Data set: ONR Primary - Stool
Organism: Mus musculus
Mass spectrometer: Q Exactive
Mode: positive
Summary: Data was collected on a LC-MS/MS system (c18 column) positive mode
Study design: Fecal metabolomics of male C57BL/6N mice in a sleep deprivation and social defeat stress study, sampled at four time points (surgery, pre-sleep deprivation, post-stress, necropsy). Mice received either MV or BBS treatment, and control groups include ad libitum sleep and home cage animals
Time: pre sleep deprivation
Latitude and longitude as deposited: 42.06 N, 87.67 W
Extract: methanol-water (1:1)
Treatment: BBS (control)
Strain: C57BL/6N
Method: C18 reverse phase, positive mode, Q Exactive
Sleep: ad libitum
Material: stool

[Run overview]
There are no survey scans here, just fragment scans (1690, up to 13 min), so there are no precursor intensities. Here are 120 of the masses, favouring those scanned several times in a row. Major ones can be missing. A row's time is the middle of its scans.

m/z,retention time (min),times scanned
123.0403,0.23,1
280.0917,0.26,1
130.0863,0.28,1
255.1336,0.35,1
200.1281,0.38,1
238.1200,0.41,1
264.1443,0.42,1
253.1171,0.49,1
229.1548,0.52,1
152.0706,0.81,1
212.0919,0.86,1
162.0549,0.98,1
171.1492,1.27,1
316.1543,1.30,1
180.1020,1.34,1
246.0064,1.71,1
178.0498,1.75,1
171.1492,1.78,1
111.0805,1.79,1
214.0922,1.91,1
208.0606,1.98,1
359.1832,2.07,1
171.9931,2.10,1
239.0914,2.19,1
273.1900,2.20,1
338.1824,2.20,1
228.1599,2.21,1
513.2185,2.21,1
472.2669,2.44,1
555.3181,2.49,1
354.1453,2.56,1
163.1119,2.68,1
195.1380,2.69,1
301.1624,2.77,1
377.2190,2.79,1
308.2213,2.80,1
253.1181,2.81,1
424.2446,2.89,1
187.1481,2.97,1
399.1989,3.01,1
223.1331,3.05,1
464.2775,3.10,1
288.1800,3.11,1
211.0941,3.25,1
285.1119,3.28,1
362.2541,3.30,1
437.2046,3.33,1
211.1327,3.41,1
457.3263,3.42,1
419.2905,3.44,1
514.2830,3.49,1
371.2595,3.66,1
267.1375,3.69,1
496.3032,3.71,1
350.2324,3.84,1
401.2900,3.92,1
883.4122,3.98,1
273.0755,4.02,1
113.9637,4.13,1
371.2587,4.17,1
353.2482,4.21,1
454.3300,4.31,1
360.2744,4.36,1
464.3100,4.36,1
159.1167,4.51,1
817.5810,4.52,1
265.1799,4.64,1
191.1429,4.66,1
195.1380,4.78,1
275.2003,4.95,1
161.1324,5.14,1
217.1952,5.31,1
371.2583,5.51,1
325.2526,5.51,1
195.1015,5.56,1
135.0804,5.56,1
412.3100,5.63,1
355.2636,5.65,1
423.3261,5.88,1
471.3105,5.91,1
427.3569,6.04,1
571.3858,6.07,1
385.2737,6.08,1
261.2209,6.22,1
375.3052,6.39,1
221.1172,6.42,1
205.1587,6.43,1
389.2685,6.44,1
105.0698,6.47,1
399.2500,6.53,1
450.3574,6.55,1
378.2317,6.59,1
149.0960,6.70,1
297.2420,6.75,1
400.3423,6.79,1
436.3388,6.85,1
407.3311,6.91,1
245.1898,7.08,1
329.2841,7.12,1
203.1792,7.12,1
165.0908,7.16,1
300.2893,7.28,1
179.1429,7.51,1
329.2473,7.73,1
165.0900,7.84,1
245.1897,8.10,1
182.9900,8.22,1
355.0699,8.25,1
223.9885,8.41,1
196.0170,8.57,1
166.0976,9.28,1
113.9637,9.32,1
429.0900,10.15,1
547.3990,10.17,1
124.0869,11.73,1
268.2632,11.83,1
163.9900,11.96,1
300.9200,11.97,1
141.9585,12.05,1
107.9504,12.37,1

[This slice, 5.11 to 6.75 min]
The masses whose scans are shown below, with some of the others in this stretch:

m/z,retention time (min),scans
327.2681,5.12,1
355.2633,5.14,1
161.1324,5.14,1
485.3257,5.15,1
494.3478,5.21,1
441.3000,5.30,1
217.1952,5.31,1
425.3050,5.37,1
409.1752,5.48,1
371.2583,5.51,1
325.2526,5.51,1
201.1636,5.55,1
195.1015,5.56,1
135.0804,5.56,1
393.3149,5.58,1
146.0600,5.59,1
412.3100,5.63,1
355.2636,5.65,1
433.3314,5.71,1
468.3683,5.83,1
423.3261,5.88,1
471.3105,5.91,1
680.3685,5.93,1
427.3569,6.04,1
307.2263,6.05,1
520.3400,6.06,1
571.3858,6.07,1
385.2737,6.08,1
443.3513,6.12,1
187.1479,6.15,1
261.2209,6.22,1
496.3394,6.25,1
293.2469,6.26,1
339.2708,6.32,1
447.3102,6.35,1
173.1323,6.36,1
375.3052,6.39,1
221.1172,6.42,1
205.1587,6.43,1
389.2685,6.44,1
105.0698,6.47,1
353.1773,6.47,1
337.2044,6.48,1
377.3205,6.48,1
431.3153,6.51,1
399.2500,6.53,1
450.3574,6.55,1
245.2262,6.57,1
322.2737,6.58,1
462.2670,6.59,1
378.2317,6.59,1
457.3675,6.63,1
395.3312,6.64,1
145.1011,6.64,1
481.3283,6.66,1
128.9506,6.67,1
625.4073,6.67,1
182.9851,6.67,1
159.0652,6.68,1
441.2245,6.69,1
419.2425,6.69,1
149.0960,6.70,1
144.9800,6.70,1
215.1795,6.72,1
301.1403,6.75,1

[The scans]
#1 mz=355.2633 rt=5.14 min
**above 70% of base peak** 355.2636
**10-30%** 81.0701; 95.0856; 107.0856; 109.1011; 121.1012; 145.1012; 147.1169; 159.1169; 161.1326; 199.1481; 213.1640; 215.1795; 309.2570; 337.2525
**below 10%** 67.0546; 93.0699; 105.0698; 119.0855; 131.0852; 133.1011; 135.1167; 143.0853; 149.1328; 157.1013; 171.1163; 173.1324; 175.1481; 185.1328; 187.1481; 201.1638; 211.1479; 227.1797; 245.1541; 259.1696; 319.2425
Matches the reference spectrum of 12-Ketolithocholic acid. Formula C24H38O4, ion [M+H-2H2O]+, structure C12(C)C(=O)CC3C(CCC4CC(O)CCC43C)C1CCC2C(C)CCC(=O)O. Stereochemistry is not determined.
Annotated peaks: m/z 355.2636 C24H35O2+ (precursor); m/z 337.2525 C24H33O+ (H2O lost); m/z 319.2425 C24H31+ (2 H2O lost); m/z 309.2570 C23H33+ (CH2O2 lost); m/z 259.1696 C17H23O2+ (C7H12 lost); m/z 245.1541 C16H21O2+; m/z 227.1797 C17H23+; m/z 215.1795 C16H23+; m/z 213.1640 C16H21+; m/z 211.1479 C16H19+; m/z 201.1638 C15H21+; m/z 199.1481 C15H19+; m/z 187.1481 C14H19+; m/z 185.1328 C14H17+; m/z 175.1481 C13H19+; m/z 173.1324 C13H17+; m/z 171.1163 C13H15+; m/z 161.1326 C12H17+; m/z 159.1169 C12H15+; m/z 157.1013 C12H13+; m/z 149.1328 C11H17+; m/z 147.1169 C11H15+; m/z 145.1012 C11H13+; m/z 143.0853 C11H11+; m/z 135.1167 C10H15+; m/z 133.1011 C10H13+; m/z 131.0852 C10H11+; m/z 121.1012 C9H13+; m/z 119.0855 C9H11+; m/z 109.1011 C8H13+; m/z 107.0856 C8H11+; m/z 105.0698 C8H9+; m/z 95.0856 C7H11+

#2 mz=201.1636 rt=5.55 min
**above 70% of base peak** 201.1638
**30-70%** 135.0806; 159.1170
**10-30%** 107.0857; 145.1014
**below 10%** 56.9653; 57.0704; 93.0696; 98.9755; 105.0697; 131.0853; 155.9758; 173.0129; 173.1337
Ion formula C15H21+; adduct and structure open. (p = 0.99).
Annotated peaks: m/z 201.1638 C15H21+ (precursor); m/z 159.1170 C12H15+ (C3H6 lost); m/z 145.1014 C11H13+ (C4H8 lost); m/z 131.0853 C10H11+ (C5H10 lost); m/z 107.0857 C8H11+ (C7H10 lost); m/z 105.0697 C8H9+ (C7H12 lost); m/z 93.0696 C7H9+; m/z 57.0704 C4H9+

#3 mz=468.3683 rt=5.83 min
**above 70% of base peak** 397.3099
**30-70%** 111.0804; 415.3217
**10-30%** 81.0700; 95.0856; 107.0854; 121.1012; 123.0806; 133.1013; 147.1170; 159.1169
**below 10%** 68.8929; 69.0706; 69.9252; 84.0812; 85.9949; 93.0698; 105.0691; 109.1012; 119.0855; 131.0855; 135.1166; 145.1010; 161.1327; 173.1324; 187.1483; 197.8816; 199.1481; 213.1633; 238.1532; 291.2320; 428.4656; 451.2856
Ion formula C27H50NO5+; adduct and structure open. (p = 0.91). Likely class: Steroids and steroid derivatives. A better scan would help confirm this.
Annotated peaks: m/z 415.3217 C27H43O3+ (2 H2O + NH3 lost); m/z 397.3099 C27H41O2+; m/z 291.2320 C19H31O2+; m/z 213.1633 C16H21+; m/z 199.1481 C15H19+; m/z 187.1483 C14H19+; m/z 173.1324 C13H17+; m/z 161.1327 C12H17+; m/z 159.1169 C12H15+; m/z 147.1170 C11H15+; m/z 145.1010 C11H13+; m/z 135.1166 C10H15+; m/z 133.1013 C10H13+; m/z 131.0855 C10H11+; m/z 123.0806 C8H11O+; m/z 121.1012 C9H13+; m/z 119.0855 C9H11+; m/z 111.0804 C7H11O+; m/z 109.1012 C8H13+; m/z 107.0854 C8H11+; m/z 105.0691 C8H9+; m/z 95.0856 C7H11+; m/z 93.0698 C7H9+; m/z 81.0700 C6H9+; m/z 69.0706 C5H9+

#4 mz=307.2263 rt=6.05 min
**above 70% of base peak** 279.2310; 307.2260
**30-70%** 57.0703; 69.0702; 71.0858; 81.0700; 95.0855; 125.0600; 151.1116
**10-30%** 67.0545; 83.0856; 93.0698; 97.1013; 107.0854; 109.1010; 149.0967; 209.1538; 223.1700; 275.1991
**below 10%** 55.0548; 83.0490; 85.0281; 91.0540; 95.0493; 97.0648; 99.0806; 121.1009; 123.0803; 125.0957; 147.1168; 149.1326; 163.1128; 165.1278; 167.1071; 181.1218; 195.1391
Ion formula C19H31O3+; adduct and structure open. (p = 0.99).
Annotated peaks: m/z 307.2260 C19H31O3+ (precursor); m/z 279.2310 C18H31O2+ (CO lost); m/z 223.1700 C14H23O2+ (C5H8O lost); m/z 209.1538 C13H21O2+ (C6H10O lost); m/z 181.1218 C11H17O2+; m/z 167.1071 C10H15O2+; m/z 165.1278 C11H17O+; m/z 151.1116 C10H15O+; m/z 149.1326 C11H17+; m/z 149.0967 C10H13O+; m/z 147.1168 C11H15+; m/z 125.0957 C8H13O+; m/z 125.0600 C7H9O2+; m/z 123.0803 C8H11O+; m/z 121.1009 C9H13+; m/z 109.1010 C8H13+; m/z 107.0854 C8H11+; m/z 99.0806 C6H11O+; m/z 97.1013 C7H13+; m/z 97.0648 C6H9O+; m/z 95.0855 C7H11+; m/z 95.0493 C6H7O+; m/z 93.0698 C7H9+; m/z 91.0540 C7H7+; m/z 85.0281 C4H5O2+; m/z 83.0856 C6H11+; m/z 83.0490 C5H7O+; m/z 81.0700 C6H9+; m/z 71.0858 C5H11+; m/z 69.0702 C5H9+; m/z 67.0545 C5H7+; m/z 57.0703 C4H9+; m/z 55.0548 C4H7+

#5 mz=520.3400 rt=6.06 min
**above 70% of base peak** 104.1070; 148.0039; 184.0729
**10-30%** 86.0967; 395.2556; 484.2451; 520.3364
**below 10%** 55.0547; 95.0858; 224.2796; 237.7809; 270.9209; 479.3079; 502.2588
Level 3: LPC 18:2 | C26H50NO7P | [M+H]+.
Annotated peaks: m/z 520.3364 C26H51NO7P+ (precursor); m/z 395.2556 C19H40O6P+; m/z 184.0729 C5H15NO4P+; m/z 104.1070 C5H14NO+; m/z 95.0858 C7H11+; m/z 86.0967 C5H12N+; m/z 55.0547 C4H7+

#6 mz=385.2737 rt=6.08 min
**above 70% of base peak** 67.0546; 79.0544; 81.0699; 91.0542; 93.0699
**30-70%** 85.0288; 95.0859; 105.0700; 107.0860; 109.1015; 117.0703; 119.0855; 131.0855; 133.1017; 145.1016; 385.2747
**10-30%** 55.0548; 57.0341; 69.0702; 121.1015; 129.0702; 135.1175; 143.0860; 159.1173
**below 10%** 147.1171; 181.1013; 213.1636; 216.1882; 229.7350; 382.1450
Ion formula C25H37O3+; adduct and structure open. (p = 0.99).
Annotated peaks: m/z 385.2747 C25H37O3+ (precursor); m/z 213.1636 C16H21+; m/z 181.1013 C14H13+; m/z 159.1173 C12H15+; m/z 147.1171 C11H15+; m/z 145.1016 C11H13+; m/z 143.0860 C11H11+; m/z 135.1175 C10H15+; m/z 133.1017 C10H13+; m/z 131.0855 C10H11+; m/z 129.0702 C10H9+; m/z 121.1015 C9H13+; m/z 119.0855 C9H11+; m/z 117.0703 C9H9+; m/z 109.1015 C8H13+; m/z 107.0860 C8H11+; m/z 105.0700 C8H9+; m/z 95.0859 C7H11+; m/z 93.0699 C7H9+; m/z 91.0542 C7H7+; m/z 85.0288 C4H5O2+; m/z 81.0699 C6H9+; m/z 79.0544 C6H7+; m/z 69.0702 C5H9+; m/z 67.0546 C5H7+; m/z 57.0341 C3H5O+; m/z 55.0548 C4H7+

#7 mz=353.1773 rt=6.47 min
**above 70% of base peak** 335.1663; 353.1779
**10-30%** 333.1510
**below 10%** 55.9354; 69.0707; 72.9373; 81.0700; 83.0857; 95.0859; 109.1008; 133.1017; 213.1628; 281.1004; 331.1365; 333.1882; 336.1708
Ion formula C20H22FN4O+; adduct and structure open. A better scan would help confirm this. (p = 0.91).
Annotated peaks: m/z 353.1779 C20H22FN4O+ (precursor); m/z 335.1663 C20H20FN4+ (H2O lost); m/z 109.1008 C8H13+; m/z 95.0859 C7H11+; m/z 83.0857 C6H11+; m/z 81.0700 C6H9+

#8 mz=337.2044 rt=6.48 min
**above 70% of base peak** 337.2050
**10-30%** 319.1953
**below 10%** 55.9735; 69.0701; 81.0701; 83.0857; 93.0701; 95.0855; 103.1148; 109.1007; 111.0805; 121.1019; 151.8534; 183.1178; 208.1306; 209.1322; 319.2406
Mass differences fit H2O to 319.1953. Small ions: 121.1019 C9H13+, 111.0805 C7H11O+, 109.1007 C8H13+, 95.0855 C7H11+, 93.0701 C7H9+, 83.0857 C6H11+, 81.0701 C6H9+, 69.0701 C5H9+. Candidate ion formulas, none certain: C16H33O5S+, score 0.16. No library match.

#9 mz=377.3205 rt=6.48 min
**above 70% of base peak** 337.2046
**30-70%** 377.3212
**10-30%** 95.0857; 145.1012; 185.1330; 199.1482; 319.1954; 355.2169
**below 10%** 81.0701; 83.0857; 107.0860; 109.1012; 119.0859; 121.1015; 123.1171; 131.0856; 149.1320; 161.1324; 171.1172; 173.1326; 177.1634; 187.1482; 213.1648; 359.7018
Best ion formula, uncertain: C28H41+. A better scan would help confirm this. Much of the strong signal is not assigned to this ion.

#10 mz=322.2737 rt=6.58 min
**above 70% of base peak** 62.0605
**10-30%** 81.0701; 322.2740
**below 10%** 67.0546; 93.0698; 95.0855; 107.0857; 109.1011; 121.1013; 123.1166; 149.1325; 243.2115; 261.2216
Tentatively the lipid NAE 18:3 (C20H35NO2, [M+H]+). (p = 0.97).
Annotated peaks: m/z 322.2740 C20H36NO2+ (precursor); m/z 261.2216 C18H29O+ (C2H7NO lost); m/z 149.1325 C11H17+; m/z 121.1013 C9H13+; m/z 109.1011 C8H13+; m/z 107.0857 C8H11+; m/z 95.0855 C7H11+; m/z 93.0698 C7H9+; m/z 81.0701 C6H9+; m/z 67.0546 C5H7+; m/z 62.0605 C2H8NO+

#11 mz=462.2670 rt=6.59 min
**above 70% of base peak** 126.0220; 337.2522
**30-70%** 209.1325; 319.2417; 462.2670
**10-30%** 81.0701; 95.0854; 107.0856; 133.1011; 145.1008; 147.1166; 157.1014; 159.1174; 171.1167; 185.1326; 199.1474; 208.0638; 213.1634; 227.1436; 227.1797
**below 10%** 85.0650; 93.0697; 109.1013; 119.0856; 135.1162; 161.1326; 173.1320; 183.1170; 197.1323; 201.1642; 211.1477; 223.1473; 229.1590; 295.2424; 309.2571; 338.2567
Best ion formula, uncertain: C26H40NO4S+. (p = 0.64).
Annotated peaks: m/z 462.2670 C26H40NO4S+ (precursor); m/z 337.2522 C24H33O+; m/z 319.2417 C24H31+; m/z 309.2571 C23H33+; m/z 295.2424 C22H31+; m/z 227.1797 C17H23+; m/z 227.1436 C16H19O+; m/z 213.1634 C16H21+; m/z 209.1325 C16H17+; m/z 208.0638 C7H14NO4S+; m/z 201.1642 C15H21+; m/z 199.1474 C15H19+; m/z 197.1323 C15H17+; m/z 185.1326 C14H17+; m/z 173.1320 C13H17+; m/z 171.1167 C13H15+; m/z 161.1326 C12H17+; m/z 159.1174 C12H15+; m/z 157.1014 C12H13+; m/z 147.1166 C11H15+; m/z 145.1008 C11H13+; m/z 133.1011 C10H13+; m/z 126.0220 C2H8NO3S+; m/z 119.0856 C9H11+; m/z 109.1013 C8H13+; m/z 107.0856 C8H11+; m/z 95.0854 C7H11+; m/z 93.0697 C7H9+; m/z 85.0650 C5H9O+; m/z 81.0701 C6H9+

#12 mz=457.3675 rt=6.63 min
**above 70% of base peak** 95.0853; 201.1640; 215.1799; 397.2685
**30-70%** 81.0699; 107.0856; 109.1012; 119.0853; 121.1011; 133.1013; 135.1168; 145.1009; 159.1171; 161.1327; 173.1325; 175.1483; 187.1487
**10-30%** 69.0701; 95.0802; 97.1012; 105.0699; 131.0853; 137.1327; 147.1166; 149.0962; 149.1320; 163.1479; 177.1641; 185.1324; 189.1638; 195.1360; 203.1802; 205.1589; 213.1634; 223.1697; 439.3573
Likely formula C30H48O3 ([M+H]+, ion C30H49O3+). (p = 0.73). Likely class: Prenol lipids.
Annotated peaks: m/z 439.3573 C30H47O2+ (H2O lost); m/z 223.1697 C14H23O2+; m/z 215.1799 C16H23+; m/z 213.1634 C16H21+; m/z 205.1589 C14H21O+; m/z 203.1802 C15H23+; m/z 201.1640 C15H21+; m/z 189.1638 C14H21+; m/z 187.1487 C14H19+; m/z 185.1324 C14H17+; m/z 177.1641 C13H21+; m/z 175.1483 C13H19+; m/z 173.1325 C13H17+; m/z 163.1479 C12H19+; m/z 161.1327 C12H17+; m/z 159.1171 C12H15+; m/z 149.1320 C11H17+; m/z 149.0962 C10H13O+; m/z 147.1166 C11H15+; m/z 145.1009 C11H13+; m/z 137.1327 C10H17+; m/z 135.1168 C10H15+; m/z 133.1013 C10H13+; m/z 131.0853 C10H11+; m/z 121.1011 C9H13+; m/z 119.0853 C9H11+; m/z 109.1012 C8H13+; m/z 107.0856 C8H11+; m/z 105.0699 C8H9+; m/z 97.1012 C7H13+; m/z 95.0853 C7H11+; m/z 81.0699 C6H9+; m/z 69.0701 C5H9+

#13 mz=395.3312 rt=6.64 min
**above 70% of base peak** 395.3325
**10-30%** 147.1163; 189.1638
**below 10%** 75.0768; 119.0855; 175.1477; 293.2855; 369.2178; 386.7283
Best ion formula, uncertain: C28H43O+. (p = 0.65).
Annotated peaks: m/z 395.3325 C28H43O+ (precursor); m/z 189.1638 C14H21+; m/z 175.1477 C13H19+; m/z 147.1163 C11H15+; m/z 119.0855 C9H11+
Candidates, with the chance of each: 22% 1alpha,25-Dihydroxy-2Z-ethylidene-19-norvitamin D3, CC=C1C(O)CC(=CC=C2CCCC3(C)C2CCC3C(C)CCCC(C)(C)O)CC1O as [M+H-2H2O]+; 5% C#CC(C)(O)CCC(C)C1CCC2C3CC=C4CC(C)(O)CCC4(C)C3CCC12C as [M+H-H2O]+; 4% C=C(C)C(OC(C(=C)C)C12CC3CC(CC(C3)C1)C2)C12CC3CC(CC(C3)C1)C2 as [M+H]+; 69% not listed

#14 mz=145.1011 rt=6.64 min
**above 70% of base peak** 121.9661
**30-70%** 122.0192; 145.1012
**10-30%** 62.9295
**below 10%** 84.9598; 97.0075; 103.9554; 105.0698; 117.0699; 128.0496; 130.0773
Best ion formula, uncertain: C11H13+. Possibly formed in the source. Much of the strong signal is not assigned to this ion.

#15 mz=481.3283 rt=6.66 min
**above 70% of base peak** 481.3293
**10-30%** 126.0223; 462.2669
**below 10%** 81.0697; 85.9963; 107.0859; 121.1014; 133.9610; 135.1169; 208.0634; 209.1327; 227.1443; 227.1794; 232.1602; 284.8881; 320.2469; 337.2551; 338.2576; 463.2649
Best ion formula, uncertain: C29H46NaO4+. This ion alone may not settle the call.

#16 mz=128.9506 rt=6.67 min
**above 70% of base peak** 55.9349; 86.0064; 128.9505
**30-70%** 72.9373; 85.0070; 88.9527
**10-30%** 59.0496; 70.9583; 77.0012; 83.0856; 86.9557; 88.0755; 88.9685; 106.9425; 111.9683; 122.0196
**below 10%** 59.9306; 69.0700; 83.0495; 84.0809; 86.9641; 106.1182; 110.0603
Reads as inorganic or metal-containing ion. (p = 0.80)

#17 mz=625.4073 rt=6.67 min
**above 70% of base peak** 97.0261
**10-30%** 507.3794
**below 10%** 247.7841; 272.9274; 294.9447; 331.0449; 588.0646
Best ion formula, uncertain: C36H58NaO7+. (p = 0.73).
Annotated peaks: m/z 507.3794 C32H52NaO3+; m/z 97.0261 C3H6NaO2+

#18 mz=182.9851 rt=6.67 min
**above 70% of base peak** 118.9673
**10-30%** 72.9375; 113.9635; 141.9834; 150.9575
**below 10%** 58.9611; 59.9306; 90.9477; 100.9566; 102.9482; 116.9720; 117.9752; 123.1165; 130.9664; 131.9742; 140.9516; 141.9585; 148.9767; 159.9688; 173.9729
Reads as inorganic or metal-containing ion. (p = 0.80)

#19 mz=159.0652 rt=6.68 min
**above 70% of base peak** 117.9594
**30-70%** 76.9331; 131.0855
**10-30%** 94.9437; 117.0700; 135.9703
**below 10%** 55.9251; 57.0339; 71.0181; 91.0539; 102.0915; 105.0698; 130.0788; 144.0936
Reads as inorganic or metal-containing ion. A better scan would help confirm this. (p = 0.78)

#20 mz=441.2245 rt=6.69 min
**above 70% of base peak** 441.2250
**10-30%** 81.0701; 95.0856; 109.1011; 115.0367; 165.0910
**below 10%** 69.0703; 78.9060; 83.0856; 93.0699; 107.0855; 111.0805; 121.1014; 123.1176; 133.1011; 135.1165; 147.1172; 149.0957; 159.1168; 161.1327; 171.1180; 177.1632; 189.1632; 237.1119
Best ion formula, uncertain: C24H34NaO6+. (p = 0.53).
Annotated peaks: m/z 441.2250 C24H34NaO6+ (precursor); m/z 237.1119 C13H17O4+; m/z 189.1632 C14H21+; m/z 177.1632 C13H21+; m/z 165.0910 C10H13O2+; m/z 161.1327 C12H17+; m/z 159.1168 C12H15+; m/z 149.0957 C10H13O+; m/z 147.1172 C11H15+; m/z 135.1165 C10H15+; m/z 133.1011 C10H13+; m/z 123.1176 C9H15+; m/z 121.1014 C9H13+; m/z 115.0367 C3H8NaO3+; m/z 111.0805 C7H11O+; m/z 109.1011 C8H13+; m/z 107.0855 C8H11+; m/z 95.0856 C7H11+; m/z 93.0699 C7H9+; m/z 83.0856 C6H11+; m/z 81.0701 C6H9+; m/z 69.0703 C5H9+

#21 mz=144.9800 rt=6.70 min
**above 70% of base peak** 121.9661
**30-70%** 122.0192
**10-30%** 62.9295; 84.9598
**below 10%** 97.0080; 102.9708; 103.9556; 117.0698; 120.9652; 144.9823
Reads as inorganic or metal-containing ion. (p = 0.80)

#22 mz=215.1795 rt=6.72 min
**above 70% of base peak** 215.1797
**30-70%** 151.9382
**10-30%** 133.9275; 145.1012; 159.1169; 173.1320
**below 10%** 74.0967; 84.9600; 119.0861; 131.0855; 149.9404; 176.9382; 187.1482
Ion formula C16H23+; adduct and structure open. A better scan would help confirm this.

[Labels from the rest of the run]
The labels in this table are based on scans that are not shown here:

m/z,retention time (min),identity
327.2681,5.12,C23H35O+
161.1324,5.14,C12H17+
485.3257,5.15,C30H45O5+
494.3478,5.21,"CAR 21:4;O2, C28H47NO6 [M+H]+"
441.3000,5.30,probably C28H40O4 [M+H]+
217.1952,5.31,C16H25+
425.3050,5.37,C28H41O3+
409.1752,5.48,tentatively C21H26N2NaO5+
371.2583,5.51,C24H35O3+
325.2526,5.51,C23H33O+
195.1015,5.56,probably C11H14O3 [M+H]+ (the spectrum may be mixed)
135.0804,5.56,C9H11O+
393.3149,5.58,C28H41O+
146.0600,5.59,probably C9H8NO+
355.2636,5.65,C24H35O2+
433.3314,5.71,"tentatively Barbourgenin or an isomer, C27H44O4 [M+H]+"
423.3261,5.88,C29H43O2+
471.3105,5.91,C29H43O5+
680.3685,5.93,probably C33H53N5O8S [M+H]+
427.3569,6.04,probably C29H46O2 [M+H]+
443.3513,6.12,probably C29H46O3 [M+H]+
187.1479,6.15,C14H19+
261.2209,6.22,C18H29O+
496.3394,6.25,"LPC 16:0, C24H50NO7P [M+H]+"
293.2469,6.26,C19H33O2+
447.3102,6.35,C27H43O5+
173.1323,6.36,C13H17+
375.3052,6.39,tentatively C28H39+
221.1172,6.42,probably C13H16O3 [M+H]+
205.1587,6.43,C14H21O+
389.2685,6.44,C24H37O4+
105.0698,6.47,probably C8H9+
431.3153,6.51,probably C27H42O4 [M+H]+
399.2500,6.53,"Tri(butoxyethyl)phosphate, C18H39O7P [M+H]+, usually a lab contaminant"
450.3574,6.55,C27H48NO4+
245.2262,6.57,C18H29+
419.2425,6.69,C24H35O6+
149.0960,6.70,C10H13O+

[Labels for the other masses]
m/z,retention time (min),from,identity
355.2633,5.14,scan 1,"putatively 12-Ketolithocholic acid, C24H38O4 [M+H-2H2O]+"
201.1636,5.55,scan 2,C15H21+
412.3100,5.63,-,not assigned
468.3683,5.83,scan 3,probably C27H50NO5+
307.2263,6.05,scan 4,C19H31O3+
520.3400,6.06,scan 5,"LPC 18:2, C26H50NO7P [M+H]+"
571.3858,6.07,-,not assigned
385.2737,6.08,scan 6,C25H37O3+
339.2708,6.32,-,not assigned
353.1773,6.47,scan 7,probably C20H22FN4O+
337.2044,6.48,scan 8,not assigned
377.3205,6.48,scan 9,tentatively C28H41+ (the spectrum may be mixed)
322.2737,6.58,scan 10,"tentatively NAE 18:3, C20H35NO2 [M+H]+"
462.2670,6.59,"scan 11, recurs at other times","tentatively C26H40NO4S+ (perhaps background, or a peak's tail)"
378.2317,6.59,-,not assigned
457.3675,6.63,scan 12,probably C30H48O3 [M+H]+
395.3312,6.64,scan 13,tentatively C28H43O+
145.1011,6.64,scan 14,tentatively C11H13+ (the spectrum may be mixed)
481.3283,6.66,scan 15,tentatively C29H46NaO4+
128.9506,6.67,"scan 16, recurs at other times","probably an inorganic or metal-containing ion (perhaps background, or a peak's tail)"
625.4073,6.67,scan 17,tentatively C36H58NaO7+
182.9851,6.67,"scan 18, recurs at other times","probably an inorganic or metal-containing ion (perhaps background, or a peak's tail)"
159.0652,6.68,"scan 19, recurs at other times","probably an inorganic or metal-containing ion (perhaps background, or a peak's tail)"
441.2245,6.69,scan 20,tentatively C24H34NaO6+
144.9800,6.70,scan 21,probably an inorganic or metal-containing ion
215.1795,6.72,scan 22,probably C16H23+
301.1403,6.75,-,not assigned